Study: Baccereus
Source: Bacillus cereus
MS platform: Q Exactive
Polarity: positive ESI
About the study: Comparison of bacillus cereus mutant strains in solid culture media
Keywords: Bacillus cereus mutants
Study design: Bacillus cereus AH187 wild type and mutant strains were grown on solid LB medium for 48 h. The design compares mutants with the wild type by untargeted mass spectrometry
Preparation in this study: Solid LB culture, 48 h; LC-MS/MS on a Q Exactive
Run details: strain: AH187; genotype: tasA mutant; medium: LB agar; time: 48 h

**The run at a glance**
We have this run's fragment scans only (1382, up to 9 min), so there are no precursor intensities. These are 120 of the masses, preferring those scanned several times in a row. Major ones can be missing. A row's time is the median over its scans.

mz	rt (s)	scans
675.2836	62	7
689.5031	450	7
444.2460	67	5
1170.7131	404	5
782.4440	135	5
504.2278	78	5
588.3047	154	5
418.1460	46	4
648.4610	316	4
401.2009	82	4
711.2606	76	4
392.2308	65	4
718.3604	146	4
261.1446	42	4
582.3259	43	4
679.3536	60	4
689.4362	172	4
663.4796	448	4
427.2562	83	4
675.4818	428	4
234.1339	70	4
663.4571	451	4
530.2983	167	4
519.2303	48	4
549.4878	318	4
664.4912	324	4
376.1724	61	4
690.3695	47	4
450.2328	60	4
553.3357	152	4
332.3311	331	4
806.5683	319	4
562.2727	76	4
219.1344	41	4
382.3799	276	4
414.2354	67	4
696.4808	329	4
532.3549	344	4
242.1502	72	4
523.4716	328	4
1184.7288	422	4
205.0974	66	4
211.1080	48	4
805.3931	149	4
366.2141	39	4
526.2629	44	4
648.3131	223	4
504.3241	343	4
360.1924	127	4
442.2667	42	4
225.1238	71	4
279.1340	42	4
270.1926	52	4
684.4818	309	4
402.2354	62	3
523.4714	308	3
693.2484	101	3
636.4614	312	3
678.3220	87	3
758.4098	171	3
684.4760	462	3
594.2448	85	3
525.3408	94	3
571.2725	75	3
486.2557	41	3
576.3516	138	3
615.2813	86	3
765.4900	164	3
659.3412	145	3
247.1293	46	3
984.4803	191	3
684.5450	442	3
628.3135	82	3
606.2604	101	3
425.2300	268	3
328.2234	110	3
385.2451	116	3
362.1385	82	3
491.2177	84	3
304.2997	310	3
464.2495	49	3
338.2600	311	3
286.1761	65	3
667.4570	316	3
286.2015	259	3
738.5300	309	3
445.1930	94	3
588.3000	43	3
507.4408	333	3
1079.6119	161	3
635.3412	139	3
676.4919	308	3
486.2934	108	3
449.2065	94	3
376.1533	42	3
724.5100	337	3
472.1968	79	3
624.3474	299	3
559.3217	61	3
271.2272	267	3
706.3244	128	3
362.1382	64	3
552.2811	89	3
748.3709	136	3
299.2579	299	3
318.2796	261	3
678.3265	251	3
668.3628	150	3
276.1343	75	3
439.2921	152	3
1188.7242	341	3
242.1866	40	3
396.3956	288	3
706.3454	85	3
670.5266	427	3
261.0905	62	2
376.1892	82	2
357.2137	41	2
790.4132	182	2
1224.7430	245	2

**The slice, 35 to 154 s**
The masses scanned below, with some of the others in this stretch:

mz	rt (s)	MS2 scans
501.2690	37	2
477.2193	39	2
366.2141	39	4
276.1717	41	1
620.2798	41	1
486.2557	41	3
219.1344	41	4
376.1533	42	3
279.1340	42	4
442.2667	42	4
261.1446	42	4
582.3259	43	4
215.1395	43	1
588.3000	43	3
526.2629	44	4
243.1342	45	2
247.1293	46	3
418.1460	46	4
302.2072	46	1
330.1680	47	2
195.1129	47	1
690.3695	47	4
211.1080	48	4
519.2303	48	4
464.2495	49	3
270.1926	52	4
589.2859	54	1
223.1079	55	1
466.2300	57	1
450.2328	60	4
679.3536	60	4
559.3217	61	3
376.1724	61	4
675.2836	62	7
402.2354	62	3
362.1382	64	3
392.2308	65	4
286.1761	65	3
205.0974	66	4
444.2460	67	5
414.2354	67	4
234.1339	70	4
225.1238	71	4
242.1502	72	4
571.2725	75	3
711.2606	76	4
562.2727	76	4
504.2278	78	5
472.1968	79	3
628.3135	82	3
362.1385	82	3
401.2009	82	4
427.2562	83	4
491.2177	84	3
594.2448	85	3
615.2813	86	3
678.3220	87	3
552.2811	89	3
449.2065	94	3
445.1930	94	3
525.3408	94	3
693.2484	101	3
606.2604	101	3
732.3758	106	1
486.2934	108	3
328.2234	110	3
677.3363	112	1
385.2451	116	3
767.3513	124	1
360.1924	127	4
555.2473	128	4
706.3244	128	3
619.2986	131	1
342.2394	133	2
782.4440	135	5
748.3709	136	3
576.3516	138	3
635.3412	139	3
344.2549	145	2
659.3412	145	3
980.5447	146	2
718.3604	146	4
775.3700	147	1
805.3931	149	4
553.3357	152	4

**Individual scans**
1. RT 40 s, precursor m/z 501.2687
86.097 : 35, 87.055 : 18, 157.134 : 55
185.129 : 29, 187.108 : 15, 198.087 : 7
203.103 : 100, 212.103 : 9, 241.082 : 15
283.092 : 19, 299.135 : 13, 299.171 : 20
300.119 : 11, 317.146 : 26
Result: Likely formula C21H36N6O8 ([M+H]+, ion C21H37N6O8+). Estimated probability 1.00.
Annotated peaks: m/z 86.097 C5H12N+ | m/z 87.055 C3H7N2O+ | m/z 157.134 C8H17N2O+ | m/z 185.129 C9H17N2O2+ | m/z 187.108 C8H15N2O3+ | m/z 198.087 C8H12N3O3+ | m/z 203.103 C8H15N2O4+ | m/z 212.103 C9H14N3O3+ | m/z 241.082 C10H13N2O5+ | m/z 283.092 C12H15N2O6+ | m/z 299.135 C12H19N4O5+ | m/z 300.119 C12H18N3O6+ | m/z 317.146 C12H21N4O6+

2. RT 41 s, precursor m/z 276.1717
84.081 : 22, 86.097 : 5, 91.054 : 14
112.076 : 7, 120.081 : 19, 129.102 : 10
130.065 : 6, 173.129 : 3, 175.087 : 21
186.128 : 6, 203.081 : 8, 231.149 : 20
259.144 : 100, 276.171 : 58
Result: Ion formula C15H22N3O2+; adduct and structure open. Estimated probability 1.00.
Structure candidates for C15H21N3O2 [M+H]+, most likely first: 3-(4-aminobutyl)-6-benzylpiperazine-2,5-dione, NCCCCC1NC(=O)C(Cc2ccccc2)NC1=O (0.41) | something else (0.59)
Annotated peaks: m/z 84.081 C5H10N+ | m/z 86.097 C5H12N+ | m/z 91.054 C7H7+ | m/z 112.076 C6H10NO+ | m/z 120.081 C8H10N+ | m/z 129.102 C6H13N2O+ | m/z 130.065 C9H8N+ | m/z 175.087 C10H11N2O+ | m/z 186.128 C13H16N+ (C2H6N2O2 lost) | m/z 203.081 C11H11N2O2+ (C4H11N lost) | m/z 231.149 C14H19N2O+ (CH3NO lost) | m/z 259.144 C15H19N2O2+ (NH3 lost) | m/z 276.171 precursor

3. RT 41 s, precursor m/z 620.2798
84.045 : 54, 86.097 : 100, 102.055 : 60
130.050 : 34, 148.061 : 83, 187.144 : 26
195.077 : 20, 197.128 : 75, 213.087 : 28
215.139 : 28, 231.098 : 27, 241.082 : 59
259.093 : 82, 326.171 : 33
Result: Likely formula C25H41N5O13 ([M+H]+, ion C25H42N5O13+). Estimated probability 0.99.
Structure candidates for C25H41N5O13 [M+H]+, most likely first: CC(C)CC(N)C(=O)NC(C(=O)NC(CCC(=O)O)C(=O)NC(CCC(=O)O)C(=O)NC(CCC(=O)O)C(=O)O)C(C)O (in silico) (0.09) | CCC(C)C(N)C(=O)NC(C(=O)NC(CCC(=O)O)C(=O)NC(CCC(=O)O)C(=O)NC(CCC(=O)O)C(=O)O)C(C)O (in silico) (0.04) | something else (0.87)
Annotated peaks: m/z 84.045 C4H6NO+ | m/z 86.097 C5H12N+ | m/z 102.055 C4H8NO2+ | m/z 130.050 C5H8NO3+ | m/z 148.061 C5H10NO4+ | m/z 187.144 C9H19N2O2+ | m/z 195.077 C9H11N2O3+ | m/z 197.128 C10H17N2O2+ | m/z 213.087 C9H13N2O4+ | m/z 215.139 C10H19N2O3+ | m/z 231.098 C9H15N2O5+ | m/z 241.082 C10H13N2O5+ | m/z 259.093 C10H15N2O6+ | m/z 326.171 C15H24N3O5+

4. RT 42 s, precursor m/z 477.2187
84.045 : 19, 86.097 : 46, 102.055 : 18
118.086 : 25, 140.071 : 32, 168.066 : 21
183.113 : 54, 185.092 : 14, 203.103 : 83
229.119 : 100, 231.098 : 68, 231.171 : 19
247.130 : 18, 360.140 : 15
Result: Likely formula C19H32N4O10 ([M+H]+, ion C19H33N4O10+). Estimated probability 0.98. Likely class: Polypeptides.
Structure candidates for C19H32N4O10 [M+H]+, most likely first: CC(C)C(NC(=O)C(CCC(=O)O)NC(=O)C(CCC(=O)O)NC(=O)C(N)C(C)O)C(=O)O (in silico) (0.16) | something else (0.84)
Annotated peaks: m/z 84.045 C4H6NO+ | m/z 86.097 C5H12N+ | m/z 102.055 C4H8NO2+ | m/z 118.086 C5H12NO2+ | m/z 140.071 C7H10NO2+ | m/z 168.066 C8H10NO3+ | m/z 183.113 C9H15N2O2+ | m/z 185.092 C8H13N2O3+ | m/z 203.103 C8H15N2O4+ | m/z 229.119 C10H17N2O4+ | m/z 231.098 C9H15N2O5+ | m/z 231.171 C11H23N2O3+ | m/z 360.140 C14H22N3O8+

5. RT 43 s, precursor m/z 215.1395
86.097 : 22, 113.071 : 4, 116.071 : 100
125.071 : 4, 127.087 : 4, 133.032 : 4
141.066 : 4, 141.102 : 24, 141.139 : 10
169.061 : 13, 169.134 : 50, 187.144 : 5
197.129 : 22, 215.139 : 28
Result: Ion formula C10H19N2O3+; adduct and structure open. Estimated probability 1.00. Likely class: Carboxylic acids and derivatives. May be an in-source fragment.
Annotated peaks: m/z 86.097 C5H12N+ | m/z 113.071 C5H9N2O+ | m/z 116.071 C5H10NO2+ (C5H9NO lost) | m/z 125.071 C6H9N2O+ (C4H10O2 lost) | m/z 141.066 C6H9N2O2+ (C4H10O lost) | m/z 141.102 C7H13N2O+ (C3H6O2 lost) | m/z 141.139 C8H17N2+ (C2H2O3 lost) | m/z 169.134 C9H17N2O+ (CH2O2 lost) | m/z 187.144 C9H19N2O2+ (CO lost) | m/z 197.129 C10H17N2O2+ (H2O lost) | m/z 215.139 precursor

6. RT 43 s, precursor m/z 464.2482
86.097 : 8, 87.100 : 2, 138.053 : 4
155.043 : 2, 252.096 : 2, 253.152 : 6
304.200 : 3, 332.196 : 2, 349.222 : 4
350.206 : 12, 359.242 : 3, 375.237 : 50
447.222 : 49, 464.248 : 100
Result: Likely formula C20H35N5O6 ([M+Na]+, ion C20H35N5NaO6+). Estimated probability 0.98.
Structure candidates for C20H35N5O6 [M+Na]+, most likely first: CC(C)CC(N)C(=O)NC(C(=O)N1CCCC1C(=O)NC(CC(N)=O)C(=O)O)C(C)C (in silico) (0.13) | CCC(C)C(N)C(=O)NC(C(=O)N1CCCC1C(=O)NC(CC(N)=O)C(=O)O)C(C)C (in silico) (0.03) | something else (0.84)
Annotated peaks: m/z 86.097 C5H12N+ | m/z 138.053 C5H9NNaO2+ | m/z 155.043 C4H8N2NaO3+ | m/z 252.096 C9H15N3NaO4+ | m/z 253.152 C11H22N2NaO3+ | m/z 304.200 C15H27N3NaO2+ | m/z 332.196 C16H27N3NaO3+ | m/z 349.222 C16H30N4NaO3+ | m/z 350.206 C16H29N3NaO4+ | m/z 375.237 C18H32N4NaO3+ (C2H3NO3 lost) | m/z 447.222 C20H32N4NaO6+ (NH3 lost) | m/z 464.248 precursor

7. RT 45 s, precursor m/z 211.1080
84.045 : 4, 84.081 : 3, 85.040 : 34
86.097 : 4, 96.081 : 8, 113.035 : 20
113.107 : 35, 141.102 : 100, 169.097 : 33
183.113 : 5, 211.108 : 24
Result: Ion formula C10H15N2O3+; adduct and structure open. Estimated probability 0.94.
Annotated peaks: m/z 85.040 C3H5N2O+ | m/z 96.081 C6H10N+ | m/z 113.035 C4H5N2O2+ (C6H10O lost) | m/z 113.107 C6H13N2+ (C4H2O3 lost) | m/z 141.102 C7H13N2O+ (C3H2O2 lost) | m/z 169.097 C8H13N2O2+ (C2H2O lost) | m/z 183.113 C9H15N2O2+ (CO lost) | m/z 211.108 precursor

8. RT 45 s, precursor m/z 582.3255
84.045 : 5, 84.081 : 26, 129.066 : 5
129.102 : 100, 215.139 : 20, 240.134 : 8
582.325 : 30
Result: Ion formula C26H44N7O8+; adduct and structure open. Estimated probability 0.99.
Annotated peaks: m/z 84.045 C4H6NO+ | m/z 84.081 C5H10N+ | m/z 129.066 C5H9N2O2+ | m/z 129.102 C6H13N2O+ | m/z 215.139 C10H19N2O3+ | m/z 240.134 C11H18N3O3+ | m/z 582.325 precursor

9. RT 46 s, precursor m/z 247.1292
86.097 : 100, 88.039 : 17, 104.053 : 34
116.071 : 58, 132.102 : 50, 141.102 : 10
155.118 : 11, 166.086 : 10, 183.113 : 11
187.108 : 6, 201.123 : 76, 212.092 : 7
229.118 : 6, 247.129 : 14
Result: Ion formula C10H19N2O5+; adduct and structure open. Estimated probability 1.00.
Annotated peaks: m/z 86.097 C5H12N+ | m/z 88.039 C3H6NO2+ | m/z 116.071 C5H10NO2+ | m/z 132.102 C6H14NO2+ | m/z 141.102 C7H13N2O+ | m/z 155.118 C8H15N2O+ (C2H4O4 lost) | m/z 166.086 C9H12NO2+ | m/z 183.113 C9H15N2O2+ (CH2O2 + H2O lost) | m/z 187.108 C8H15N2O3+ (C2H4O2 lost) | m/z 201.123 C9H17N2O3+ (CH2O2 lost) | m/z 212.092 C10H14NO4+ (H2O + NH3 lost) | m/z 229.118 C10H17N2O4+ (H2O lost) | m/z 247.129 precursor

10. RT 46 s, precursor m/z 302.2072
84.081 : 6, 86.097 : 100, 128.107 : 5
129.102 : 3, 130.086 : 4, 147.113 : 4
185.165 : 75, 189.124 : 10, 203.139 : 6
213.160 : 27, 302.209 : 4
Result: Likely formula C14H27N3O4 ([M+H]+, ion C14H28N3O4+). Estimated probability 0.98.
Annotated peaks: m/z 84.081 C5H10N+ | m/z 86.097 C5H12N+ | m/z 128.107 C7H14NO+ | m/z 130.086 C6H12NO2+ | m/z 147.113 C6H15N2O2+ | m/z 185.165 C10H21N2O+ | m/z 189.124 C8H17N2O3+ | m/z 203.139 C9H19N2O3+ (C5H9NO lost) | m/z 213.160 C11H21N2O2+ (C3H7NO2 lost) | m/z 302.209 precursor

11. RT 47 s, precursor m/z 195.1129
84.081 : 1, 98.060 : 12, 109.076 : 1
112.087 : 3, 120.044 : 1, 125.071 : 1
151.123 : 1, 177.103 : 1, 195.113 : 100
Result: Ion formula C10H15N2O2+; adduct and structure open. Estimated probability 0.96.
Annotated peaks: m/z 84.081 C5H10N+ | m/z 98.060 C5H8NO+ (C5H7NO lost) | m/z 109.076 C6H9N2+ (C4H6O2 lost) | m/z 120.044 C7H6NO+ (C3H9NO lost) | m/z 125.071 C6H9N2O+ (C4H6O lost) | m/z 151.123 C9H15N2+ (CO2 lost) | m/z 177.103 C10H13N2O+ (H2O lost) | m/z 195.113 precursor

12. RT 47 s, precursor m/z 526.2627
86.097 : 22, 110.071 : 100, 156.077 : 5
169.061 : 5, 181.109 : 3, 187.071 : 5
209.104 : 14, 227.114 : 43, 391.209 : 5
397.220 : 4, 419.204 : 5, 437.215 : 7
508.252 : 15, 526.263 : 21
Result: Likely formula C22H35N7O8 ([M+H]+, ion C22H36N7O8+). Estimated probability 1.00. Likely class: Polypeptides.
Structure candidates for C22H35N7O8 [M+H]+, most likely first: CCC(C)C(NC(=O)CNC(=O)C(N)CCC(=O)O)C(=O)NC(Cc1cnc[nH]1)C(=O)NC(C)C(=O)O (in silico) (0.14) | CC(C)CC(NC(=O)CNC(=O)C(N)CCC(=O)O)C(=O)NC(Cc1cnc[nH]1)C(=O)NC(C)C(=O)O (0.08) | something else (0.78)
Annotated peaks: m/z 86.097 C5H12N+ | m/z 110.071 C5H8N3+ | m/z 156.077 C6H10N3O2+ | m/z 169.061 C7H9N2O3+ | m/z 187.071 C7H11N2O4+ | m/z 209.104 C9H13N4O2+ | m/z 227.114 C9H15N4O3+ | m/z 419.204 C19H27N6O5+ | m/z 437.215 C19H29N6O6+ (C3H7NO2 lost) | m/z 508.252 C22H34N7O7+ (H2O lost) | m/z 526.263 precursor

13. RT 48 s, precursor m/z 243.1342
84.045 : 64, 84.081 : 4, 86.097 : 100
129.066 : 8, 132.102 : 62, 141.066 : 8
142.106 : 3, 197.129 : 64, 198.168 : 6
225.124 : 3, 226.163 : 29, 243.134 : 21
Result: Ion formula C11H19N2O4+; adduct and structure open. Estimated probability 1.00.
Annotated peaks: m/z 84.045 C4H6NO+ | m/z 84.081 C5H10N+ | m/z 86.097 C5H12N+ | m/z 129.066 C5H9N2O2+ | m/z 132.102 C6H14NO2+ | m/z 141.066 C6H9N2O2+ | m/z 197.129 C10H17N2O2+ (CH2O2 lost) | m/z 243.134 precursor

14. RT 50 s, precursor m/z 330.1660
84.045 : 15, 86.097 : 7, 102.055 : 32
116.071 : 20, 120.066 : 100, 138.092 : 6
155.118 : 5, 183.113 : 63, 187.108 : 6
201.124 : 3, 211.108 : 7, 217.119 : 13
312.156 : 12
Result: Ion formula C14H24N3O6+; adduct and structure open. Estimated probability 1.00.
Annotated peaks: m/z 84.045 C4H6NO+ | m/z 86.097 C5H12N+ | m/z 102.055 C4H8NO2+ | m/z 116.071 C5H10NO2+ | m/z 120.066 C4H10NO3+ | m/z 138.092 C8H12NO+ | m/z 155.118 C8H15N2O+ | m/z 183.113 C9H15N2O2+ | m/z 187.108 C8H15N2O3+ | m/z 211.108 C10H15N2O3+ | m/z 217.119 C9H17N2O4+ | m/z 312.156 C14H22N3O5+ (H2O lost)

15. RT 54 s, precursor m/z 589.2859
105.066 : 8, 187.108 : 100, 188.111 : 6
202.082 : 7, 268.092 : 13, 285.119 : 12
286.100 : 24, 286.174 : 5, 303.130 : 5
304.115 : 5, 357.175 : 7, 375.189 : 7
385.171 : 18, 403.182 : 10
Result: Likely formula C24H40N6O11 ([M+H]+, ion C24H41N6O11+). Estimated probability 0.91.
Structure candidates for C24H40N6O11 [M+H]+, most likely first: CC(NC(=O)C1CCCN1C(=O)C(NC(=O)C(NC(=O)C(CC(=O)O)NC(=O)C(N)CO)C(C)O)C(C)C)C(=O)O (in silico) (0.11) | something else (0.89)
Annotated peaks: m/z 105.066 C3H9N2O2+ | m/z 187.108 C8H15N2O3+ | m/z 202.082 C7H12N3O4+ | m/z 268.092 C11H14N3O5+ | m/z 286.100 C6H16N5O8+ | m/z 286.174 C8H24N5O6+ | m/z 304.115 C11H18N3O7+ | m/z 357.175 C14H29O10+ | m/z 375.189 C15H27N4O7+ | m/z 403.182 C16H27N4O8+

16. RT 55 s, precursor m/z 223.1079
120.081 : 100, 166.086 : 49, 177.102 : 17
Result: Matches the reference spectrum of Glycyl-L-phenylalanine. Formula C11H14N2O3, ion [M+H]+, structure O=C(CN)NC(Cc1ccccc1)C(=O)O.
Annotated peaks: m/z 120.081 C8H10N+ phenylalanine immonium | m/z 166.086 C9H12NO2+ from *NC(Cc1ccccc1)C(=O)O | m/z 177.102 C10H13N2O+ (CH2O2 lost)

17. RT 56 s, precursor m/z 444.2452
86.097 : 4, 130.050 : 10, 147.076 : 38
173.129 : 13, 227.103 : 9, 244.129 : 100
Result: Likely formula C19H33N5O7 ([M+H]+, ion C19H34N5O7+). Estimated probability 0.99.
Structure candidates for C19H33N5O7 [M+H]+, most likely first: CCC(C)C(NC(=O)C(N)CO)C(=O)N1CCCC1C(=O)NC(CCC(N)=O)C(=O)O (in silico) (0.13) | CC(C)CC(NC(=O)C(N)CO)C(=O)N1CCCC1C(=O)NC(CCC(N)=O)C(=O)O (in silico) (0.06) | something else (0.81)
Annotated peaks: m/z 86.097 C5H12N+ | m/z 130.050 C5H8NO3+ | m/z 147.076 C5H11N2O3+ | m/z 173.129 C8H17N2O2+ | m/z 227.103 C10H15N2O4+ | m/z 244.129 C10H18N3O4+

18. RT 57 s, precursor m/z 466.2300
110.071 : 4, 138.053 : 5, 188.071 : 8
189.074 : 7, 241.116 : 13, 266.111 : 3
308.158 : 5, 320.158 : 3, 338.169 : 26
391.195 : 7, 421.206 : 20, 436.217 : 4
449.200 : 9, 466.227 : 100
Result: Likely formula C19H33N5O7 ([M+Na]+, ion C19H33N5NaO7+). Estimated probability 0.99.
Annotated peaks: m/z 110.071 C5H8N3+ | m/z 138.053 C5H9NNaO2+ | m/z 188.071 C11H10NO2+ | m/z 241.116 C9H18N2NaO4+ | m/z 266.111 C10H17N3NaO4+ | m/z 320.158 C14H23N3NaO4+ | m/z 338.169 C14H25N3NaO5+ | m/z 391.195 C17H28N4NaO5+ (C2H5NO2 lost) | m/z 421.206 C18H30N4NaO6+ (CH3NO lost) | m/z 436.217 C18H31N5NaO6+ (CH2O lost) | m/z 449.200 C19H30N4NaO7+ (NH3 lost) | m/z 466.227 precursor

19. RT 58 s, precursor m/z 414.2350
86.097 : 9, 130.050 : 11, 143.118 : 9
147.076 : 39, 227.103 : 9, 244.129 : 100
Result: Likely formula C18H31N5O6 ([M+H]+, ion C18H32N5O6+). Estimated probability 0.97.
Structure candidates for C18H31N5O6 [M+H]+, most likely first: CC(C)CC(NC(=O)CN)C(=O)N1CCCC1C(=O)NC(CCC(N)=O)C(=O)O (in silico) (0.06) | CCC(C)C(NC(=O)CN)C(=O)N1CCCC1C(=O)NC(CCC(N)=O)C(=O)O (in silico) (0.05) | something else (0.89)
Annotated peaks: m/z 86.097 C5H12N+ | m/z 130.050 C5H8NO3+ | m/z 143.118 C7H15N2O+ | m/z 147.076 C5H11N2O3+ | m/z 227.103 C10H15N2O4+ | m/z 244.129 C10H18N3O4+

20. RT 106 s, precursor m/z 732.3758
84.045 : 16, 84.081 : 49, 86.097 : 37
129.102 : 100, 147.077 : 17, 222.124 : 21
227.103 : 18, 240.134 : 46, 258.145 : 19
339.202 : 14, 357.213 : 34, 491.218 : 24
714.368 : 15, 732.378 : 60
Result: Low-mass fragments fit 147.077 C5H11N2O3+, 129.102 C6H13N2O+, 86.097 C5H12N+, 84.081 C5H10N+, 84.045 C4H6NO+. Possible markers: 86.097 (leucine or isoleucine immonium), 84.081 (lysine or pipecolate immonium), 84.045 (glutamate or glutamine fragment).

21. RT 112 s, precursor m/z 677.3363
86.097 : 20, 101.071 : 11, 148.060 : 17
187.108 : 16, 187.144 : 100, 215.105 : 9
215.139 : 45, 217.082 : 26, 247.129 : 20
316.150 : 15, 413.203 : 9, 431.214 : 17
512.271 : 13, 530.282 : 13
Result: Likely formula C28H48N6O13 ([M+H]+, ion C28H49N6O13+). A better scan would help confirm this. Estimated probability 0.91.
Annotated peaks: m/z 86.097 C5H12N+ | m/z 101.071 C4H9N2O+ | m/z 148.060 C5H10NO4+ | m/z 187.108 C8H15N2O3+ | m/z 187.144 C9H19N2O2+ | m/z 215.139 C10H19N2O3+ | m/z 217.082 C8H13N2O5+ | m/z 247.129 C10H19N2O5+ | m/z 316.150 C13H22N3O6+

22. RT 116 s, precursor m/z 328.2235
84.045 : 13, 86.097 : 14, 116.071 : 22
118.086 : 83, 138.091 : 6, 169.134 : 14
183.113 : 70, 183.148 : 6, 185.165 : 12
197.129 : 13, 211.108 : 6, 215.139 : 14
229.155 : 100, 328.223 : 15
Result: Likely formula C16H29N3O4 ([M+H]+, ion C16H30N3O4+). Estimated probability 0.99.
Structure candidates for C16H29N3O4 [M+H]+, most likely first: CCC(C)C(NC(=O)C1CCCN1C(=O)C(N)C(C)C)C(=O)O (0.29) | Diprotin B, CC(C)CC(NC(=O)C1CCCN1C(=O)C(N)C(C)C)C(=O)O (0.26) | Ile-Pro-Val, CCC(C)C(N)C(=O)N1CCCC1C(=O)NC(C(=O)O)C(C)C (0.05) | something else (0.40)
Annotated peaks: m/z 84.045 C4H6NO+ | m/z 86.097 C5H12N+ | m/z 116.071 C5H10NO2+ | m/z 118.086 C5H12NO2+ | m/z 138.091 C8H12NO+ | m/z 169.134 C9H17N2O+ | m/z 183.113 C9H15N2O2+ | m/z 185.165 C10H21N2O+ | m/z 197.129 C10H17N2O2+ | m/z 211.108 C10H15N2O3+ | m/z 215.139 C10H19N2O3+ | m/z 229.155 C11H21N2O3+ (C5H9NO lost) | m/z 328.223 precursor

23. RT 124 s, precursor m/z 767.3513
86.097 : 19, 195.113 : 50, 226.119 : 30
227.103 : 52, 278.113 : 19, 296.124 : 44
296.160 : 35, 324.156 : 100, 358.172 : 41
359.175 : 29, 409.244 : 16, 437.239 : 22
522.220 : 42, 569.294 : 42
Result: Low-mass fragments fit 86.097 C5H12N+. Possible markers: 86.097 (leucine or isoleucine immonium).

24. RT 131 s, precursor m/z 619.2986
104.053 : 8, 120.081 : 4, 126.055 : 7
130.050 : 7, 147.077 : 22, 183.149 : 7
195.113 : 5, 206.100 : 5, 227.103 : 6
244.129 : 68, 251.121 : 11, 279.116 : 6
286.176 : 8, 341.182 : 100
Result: Low-mass fragments fit 147.077 C5H11N2O3+, 130.050 C5H8NO3+, 126.055 C6H8NO2+.

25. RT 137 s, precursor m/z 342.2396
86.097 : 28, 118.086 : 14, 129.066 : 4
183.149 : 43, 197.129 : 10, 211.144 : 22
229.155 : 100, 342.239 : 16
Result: Tentative: diprotin A (C17H31N3O4, [M+H]+), O=C(O)C(NC(=O)C1CCCN1C(=O)C(N)C(C)CC)C(C)CC, or a close isomer.
Annotated peaks: m/z 86.097 C5H12N+ | m/z 183.149 C10H19N2O+ | m/z 211.144 C11H19N2O2+ | m/z 229.155 C11H21N2O3+ | m/z 342.239 precursor

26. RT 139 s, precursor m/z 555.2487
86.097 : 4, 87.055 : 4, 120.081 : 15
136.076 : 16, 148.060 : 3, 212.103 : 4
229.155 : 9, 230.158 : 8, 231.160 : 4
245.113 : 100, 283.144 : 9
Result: Candidate ion formulas, none certain: C25H39N4O8S+ 0.13. Low-mass fragments fit 136.076 C8H10NO+, 120.081 C8H10N+. Possible markers: 136.076 (tyrosine immonium).

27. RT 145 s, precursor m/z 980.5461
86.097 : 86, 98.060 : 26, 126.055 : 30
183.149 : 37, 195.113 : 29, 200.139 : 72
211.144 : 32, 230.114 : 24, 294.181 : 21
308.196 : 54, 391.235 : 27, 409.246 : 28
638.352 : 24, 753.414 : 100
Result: Low-mass fragments fit 126.055 C6H8NO2+, 98.060 C5H8NO+, 86.097 C5H12N+. Possible markers: 86.097 (leucine or isoleucine immonium).

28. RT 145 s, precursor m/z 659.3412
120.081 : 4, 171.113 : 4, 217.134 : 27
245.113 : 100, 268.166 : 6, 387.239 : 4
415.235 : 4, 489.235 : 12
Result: [M+H]+ of C32H46N6O9; probably CC(NC(=O)C(N)C(C)C)C(=O)N1CCCC1C(=O)NC(Cc1ccccc1)C(=O)N1CCCC1C(=O)NC(CCC(=O)O)C(=O)O or a near isomer. Estimated probability 0.79.
Annotated peaks: m/z 120.081 C8H10N+ | m/z 171.113 C8H15N2O2+ | m/z 217.134 C13H17N2O+ | m/z 245.113 C10H17N2O5+ | m/z 268.166 C13H22N3O3+ | m/z 489.235 C24H33N4O7+

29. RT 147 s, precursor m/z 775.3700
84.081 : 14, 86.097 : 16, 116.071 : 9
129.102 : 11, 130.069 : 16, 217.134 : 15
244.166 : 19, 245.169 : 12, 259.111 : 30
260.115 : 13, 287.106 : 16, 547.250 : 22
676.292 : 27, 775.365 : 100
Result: Low-mass fragments fit 129.102 C6H13N2O+, 116.071 C5H10NO2+, 86.097 C5H12N+, 84.081 C5H10N+. Possible markers: 86.097 (leucine or isoleucine immonium), 84.081 (lysine or pipecolate immonium).

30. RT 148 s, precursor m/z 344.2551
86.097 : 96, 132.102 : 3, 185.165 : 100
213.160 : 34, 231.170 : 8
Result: Tentatively Val-Leu-Ile, CCC(C)C(NC(=O)C(CC(C)C)NC(=O)C(N)C(C)C)C(=O)O or a related isomer (C17H33N3O4, [M+H]+). Estimated probability 0.51.
Annotated peaks: m/z 86.097 C5H12N+ | m/z 185.165 C10H21N2O+ | m/z 213.160 C11H21N2O2+ | m/z 231.170 C11H23N2O3+

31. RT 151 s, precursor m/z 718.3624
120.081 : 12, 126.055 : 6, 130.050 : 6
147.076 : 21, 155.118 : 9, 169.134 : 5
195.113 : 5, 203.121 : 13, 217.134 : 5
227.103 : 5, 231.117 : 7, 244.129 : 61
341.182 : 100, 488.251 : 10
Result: Tentatively CSCCC(NC(=O)C(N)C(C)C)C(=O)NC(Cc1ccccc1)C(=O)N1CCCC1C(=O)N1CCCC1C(=O)NC(CCC(N)=O)C(=O)O or a related isomer (C34H51N7O8S, [M+H]+). Estimated probability 0.56.
Annotated peaks: m/z 120.081 C8H10N+ | m/z 126.055 C6H8NO2+ | m/z 130.050 C5H8NO3+ | m/z 147.076 C5H11N2O3+ | m/z 155.118 C8H15N2O+ | m/z 169.134 C9H17N2O+ | m/z 195.113 C10H15N2O2+ | m/z 203.121 C9H19N2OS+ | m/z 217.134 C13H17N2O+ | m/z 227.103 C10H15N2O4+ | m/z 244.129 C10H18N3O4+ | m/z 341.182 C15H25N4O5+

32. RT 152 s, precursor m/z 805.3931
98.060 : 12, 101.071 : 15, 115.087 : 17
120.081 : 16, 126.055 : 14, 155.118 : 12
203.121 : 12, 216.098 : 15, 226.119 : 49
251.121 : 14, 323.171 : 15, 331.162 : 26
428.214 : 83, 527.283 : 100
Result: Likely formula C37H56N8O10S ([M+H]+, ion C37H57N8O10S+). Estimated probability 0.90.
Structure candidates for C37H56N8O10S [M+H]+, most likely first: CSCCC(N)C(=O)NC(Cc1ccccc1)C(=O)N1CCCC1C(=O)N1CCCC1C(=O)NC(CCC(N)=O)C(=O)NC(CO)C(=O)NC(C(=O)O)C(C)C (in silico) (0.19) | something else (0.81)
Annotated peaks: m/z 98.060 C5H8NO+ | m/z 101.071 C4H9N2O+ | m/z 115.087 C5H11N2O+ | m/z 120.081 C8H10N+ | m/z 126.055 C6H8NO2+ | m/z 155.118 C8H15N2O+ | m/z 203.121 C9H19N2OS+ | m/z 216.098 C8H14N3O4+ | m/z 226.119 C10H16N3O3+

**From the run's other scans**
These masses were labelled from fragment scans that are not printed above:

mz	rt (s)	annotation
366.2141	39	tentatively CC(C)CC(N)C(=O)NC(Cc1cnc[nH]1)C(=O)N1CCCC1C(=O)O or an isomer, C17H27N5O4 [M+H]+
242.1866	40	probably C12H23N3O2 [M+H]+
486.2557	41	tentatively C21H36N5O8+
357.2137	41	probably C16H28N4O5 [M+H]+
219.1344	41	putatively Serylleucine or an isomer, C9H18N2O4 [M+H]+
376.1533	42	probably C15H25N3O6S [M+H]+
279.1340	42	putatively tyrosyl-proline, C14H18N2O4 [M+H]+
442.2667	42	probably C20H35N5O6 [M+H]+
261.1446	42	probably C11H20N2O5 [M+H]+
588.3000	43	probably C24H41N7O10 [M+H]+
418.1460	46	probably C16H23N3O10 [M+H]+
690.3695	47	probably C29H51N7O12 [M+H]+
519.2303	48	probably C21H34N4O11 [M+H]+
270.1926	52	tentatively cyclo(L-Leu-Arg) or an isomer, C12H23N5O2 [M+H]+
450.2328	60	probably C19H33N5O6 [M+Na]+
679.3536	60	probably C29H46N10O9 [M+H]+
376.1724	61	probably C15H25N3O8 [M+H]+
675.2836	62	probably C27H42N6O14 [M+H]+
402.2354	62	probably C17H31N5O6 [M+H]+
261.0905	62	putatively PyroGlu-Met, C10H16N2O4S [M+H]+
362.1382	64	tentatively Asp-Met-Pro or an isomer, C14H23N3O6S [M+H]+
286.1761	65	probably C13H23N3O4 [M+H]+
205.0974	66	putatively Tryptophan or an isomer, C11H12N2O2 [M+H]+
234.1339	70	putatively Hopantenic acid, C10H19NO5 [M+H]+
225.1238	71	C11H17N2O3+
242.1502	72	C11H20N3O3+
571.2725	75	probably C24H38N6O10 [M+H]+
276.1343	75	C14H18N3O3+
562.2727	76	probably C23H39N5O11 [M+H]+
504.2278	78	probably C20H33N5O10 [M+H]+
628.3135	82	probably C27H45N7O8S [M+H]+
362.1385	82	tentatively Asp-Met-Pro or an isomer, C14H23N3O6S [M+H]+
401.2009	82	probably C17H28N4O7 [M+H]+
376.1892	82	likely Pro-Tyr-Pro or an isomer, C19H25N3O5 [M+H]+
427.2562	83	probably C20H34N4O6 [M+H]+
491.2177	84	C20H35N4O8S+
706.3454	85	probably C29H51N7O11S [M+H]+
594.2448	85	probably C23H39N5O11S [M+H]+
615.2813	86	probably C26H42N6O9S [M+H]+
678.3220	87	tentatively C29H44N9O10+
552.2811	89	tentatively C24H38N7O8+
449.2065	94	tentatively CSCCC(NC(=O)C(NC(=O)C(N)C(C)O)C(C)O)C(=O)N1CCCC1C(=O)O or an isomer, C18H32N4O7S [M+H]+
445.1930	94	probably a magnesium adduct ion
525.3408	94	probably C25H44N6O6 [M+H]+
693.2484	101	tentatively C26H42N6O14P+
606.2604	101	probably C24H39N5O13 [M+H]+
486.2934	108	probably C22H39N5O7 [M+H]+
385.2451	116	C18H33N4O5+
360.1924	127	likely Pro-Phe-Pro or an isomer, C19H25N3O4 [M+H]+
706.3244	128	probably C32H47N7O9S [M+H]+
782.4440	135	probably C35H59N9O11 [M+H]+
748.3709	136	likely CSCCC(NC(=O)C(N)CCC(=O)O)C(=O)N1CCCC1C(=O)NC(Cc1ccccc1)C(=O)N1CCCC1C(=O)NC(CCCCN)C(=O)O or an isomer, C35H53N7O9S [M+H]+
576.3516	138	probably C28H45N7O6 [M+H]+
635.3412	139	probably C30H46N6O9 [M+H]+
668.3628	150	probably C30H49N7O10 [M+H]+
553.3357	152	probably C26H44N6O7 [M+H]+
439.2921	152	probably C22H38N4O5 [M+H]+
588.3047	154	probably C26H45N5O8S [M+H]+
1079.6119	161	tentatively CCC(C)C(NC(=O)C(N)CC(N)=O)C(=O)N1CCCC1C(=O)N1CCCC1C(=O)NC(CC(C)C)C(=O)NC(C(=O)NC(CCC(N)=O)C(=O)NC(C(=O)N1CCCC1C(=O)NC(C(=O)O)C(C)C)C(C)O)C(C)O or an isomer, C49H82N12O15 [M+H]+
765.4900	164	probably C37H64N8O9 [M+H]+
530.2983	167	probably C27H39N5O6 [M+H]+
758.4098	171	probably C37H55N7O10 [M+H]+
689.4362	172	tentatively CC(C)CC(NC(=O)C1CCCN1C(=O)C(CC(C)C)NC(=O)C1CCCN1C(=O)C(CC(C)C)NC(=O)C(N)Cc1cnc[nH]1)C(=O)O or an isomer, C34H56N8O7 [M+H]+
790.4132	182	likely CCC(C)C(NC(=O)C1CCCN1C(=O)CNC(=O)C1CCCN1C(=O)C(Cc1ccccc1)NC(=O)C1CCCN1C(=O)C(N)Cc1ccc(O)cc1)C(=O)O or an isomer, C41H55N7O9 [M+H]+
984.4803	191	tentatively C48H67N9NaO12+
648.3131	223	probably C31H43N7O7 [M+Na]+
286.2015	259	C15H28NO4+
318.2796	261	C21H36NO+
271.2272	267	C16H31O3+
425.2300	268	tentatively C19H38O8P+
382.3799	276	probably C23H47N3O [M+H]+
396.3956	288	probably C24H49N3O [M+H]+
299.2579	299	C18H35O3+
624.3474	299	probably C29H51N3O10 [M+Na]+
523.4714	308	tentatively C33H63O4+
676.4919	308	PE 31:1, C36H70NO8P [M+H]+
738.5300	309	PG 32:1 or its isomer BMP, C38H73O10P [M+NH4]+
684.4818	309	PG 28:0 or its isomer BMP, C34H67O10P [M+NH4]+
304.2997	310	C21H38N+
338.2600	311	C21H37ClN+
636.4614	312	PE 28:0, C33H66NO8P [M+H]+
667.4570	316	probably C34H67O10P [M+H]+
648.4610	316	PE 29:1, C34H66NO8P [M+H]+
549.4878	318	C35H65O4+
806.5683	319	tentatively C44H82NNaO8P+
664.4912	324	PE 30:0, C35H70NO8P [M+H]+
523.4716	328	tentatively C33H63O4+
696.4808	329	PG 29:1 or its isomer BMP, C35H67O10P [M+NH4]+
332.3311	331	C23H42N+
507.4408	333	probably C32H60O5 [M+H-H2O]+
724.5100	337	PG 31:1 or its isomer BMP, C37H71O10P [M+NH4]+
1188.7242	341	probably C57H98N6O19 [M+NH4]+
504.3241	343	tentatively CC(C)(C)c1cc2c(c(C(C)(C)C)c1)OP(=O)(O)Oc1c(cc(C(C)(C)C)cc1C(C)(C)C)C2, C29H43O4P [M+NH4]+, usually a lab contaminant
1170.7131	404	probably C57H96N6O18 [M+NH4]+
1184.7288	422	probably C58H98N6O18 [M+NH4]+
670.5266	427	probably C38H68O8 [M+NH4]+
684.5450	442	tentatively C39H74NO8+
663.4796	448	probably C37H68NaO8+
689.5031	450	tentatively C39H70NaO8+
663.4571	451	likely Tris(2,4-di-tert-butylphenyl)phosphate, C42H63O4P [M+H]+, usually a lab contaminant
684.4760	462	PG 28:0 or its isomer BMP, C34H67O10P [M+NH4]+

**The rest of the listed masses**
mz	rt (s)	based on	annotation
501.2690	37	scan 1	probably C21H36N6O8 [M+H]+
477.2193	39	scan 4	probably C19H32N4O10 [M+H]+
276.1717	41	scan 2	C15H22N3O2+
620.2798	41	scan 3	probably C25H41N5O13 [M+H]+
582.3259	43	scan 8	C26H44N7O8+
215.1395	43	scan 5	C10H19N2O3+
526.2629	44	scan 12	probably C22H35N7O8 [M+H]+
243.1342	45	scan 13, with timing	probably [M+H-H2O]+ of the molecule that gives 261.1446 (C11H20N2O5)
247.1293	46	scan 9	C10H19N2O5+
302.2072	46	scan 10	probably C14H27N3O4 [M+H]+
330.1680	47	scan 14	C14H24N3O6+
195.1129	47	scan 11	C10H15N2O2+
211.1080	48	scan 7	C10H15N2O3+
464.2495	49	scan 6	probably C20H35N5O6 [M+Na]+
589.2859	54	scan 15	probably C24H40N6O11 [M+H]+
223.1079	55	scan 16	putatively Glycyl-L-phenylalanine, C11H14N2O3 [M+H]+
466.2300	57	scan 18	probably C19H33N5O7 [M+Na]+
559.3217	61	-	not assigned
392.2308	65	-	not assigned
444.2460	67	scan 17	probably C19H33N5O7 [M+H]+
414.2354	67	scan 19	probably C18H31N5O6 [M+H]+
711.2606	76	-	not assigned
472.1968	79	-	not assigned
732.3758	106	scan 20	not assigned
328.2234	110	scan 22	probably C16H29N3O4 [M+H]+
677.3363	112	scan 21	probably C28H48N6O13 [M+H]+
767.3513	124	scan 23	not assigned
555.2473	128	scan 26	not assigned
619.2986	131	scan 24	not assigned
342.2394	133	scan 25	tentatively diprotin A or an isomer, C17H31N3O4 [M+H]+
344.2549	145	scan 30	tentatively Val-Leu-Ile or an isomer, C17H33N3O4 [M+H]+
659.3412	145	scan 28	likely CC(NC(=O)C(N)C(C)C)C(=O)N1CCCC1C(=O)NC(Cc1ccccc1)C(=O)N1CCCC1C(=O)NC(CCC(=O)O)C(=O)O or an isomer, C32H46N6O9 [M+H]+
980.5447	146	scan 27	not assigned
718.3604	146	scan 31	tentatively CSCCC(NC(=O)C(N)C(C)C)C(=O)NC(Cc1ccccc1)C(=O)N1CCCC1C(=O)N1CCCC1C(=O)NC(CCC(N)=O)C(=O)O or an isomer, C34H51N7O8S [M+H]+
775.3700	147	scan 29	not assigned
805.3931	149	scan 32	probably C37H56N8O10S [M+H]+
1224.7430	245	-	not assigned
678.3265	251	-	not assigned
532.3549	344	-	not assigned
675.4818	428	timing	probably [M+Na]+ of the molecule that gives 670.5266 (C38H68O8)

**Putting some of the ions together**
- At 42 s, 2 masses probably come from one molecule, C11H20N2O5: 261.1446 [M+H]+ and 243.1342 [M+H-H2O]+.
- At 427 s, 2 masses probably come from one molecule, C38H68O8: 670.5266 [M+NH4]+ and 675.4818 [M+Na]+.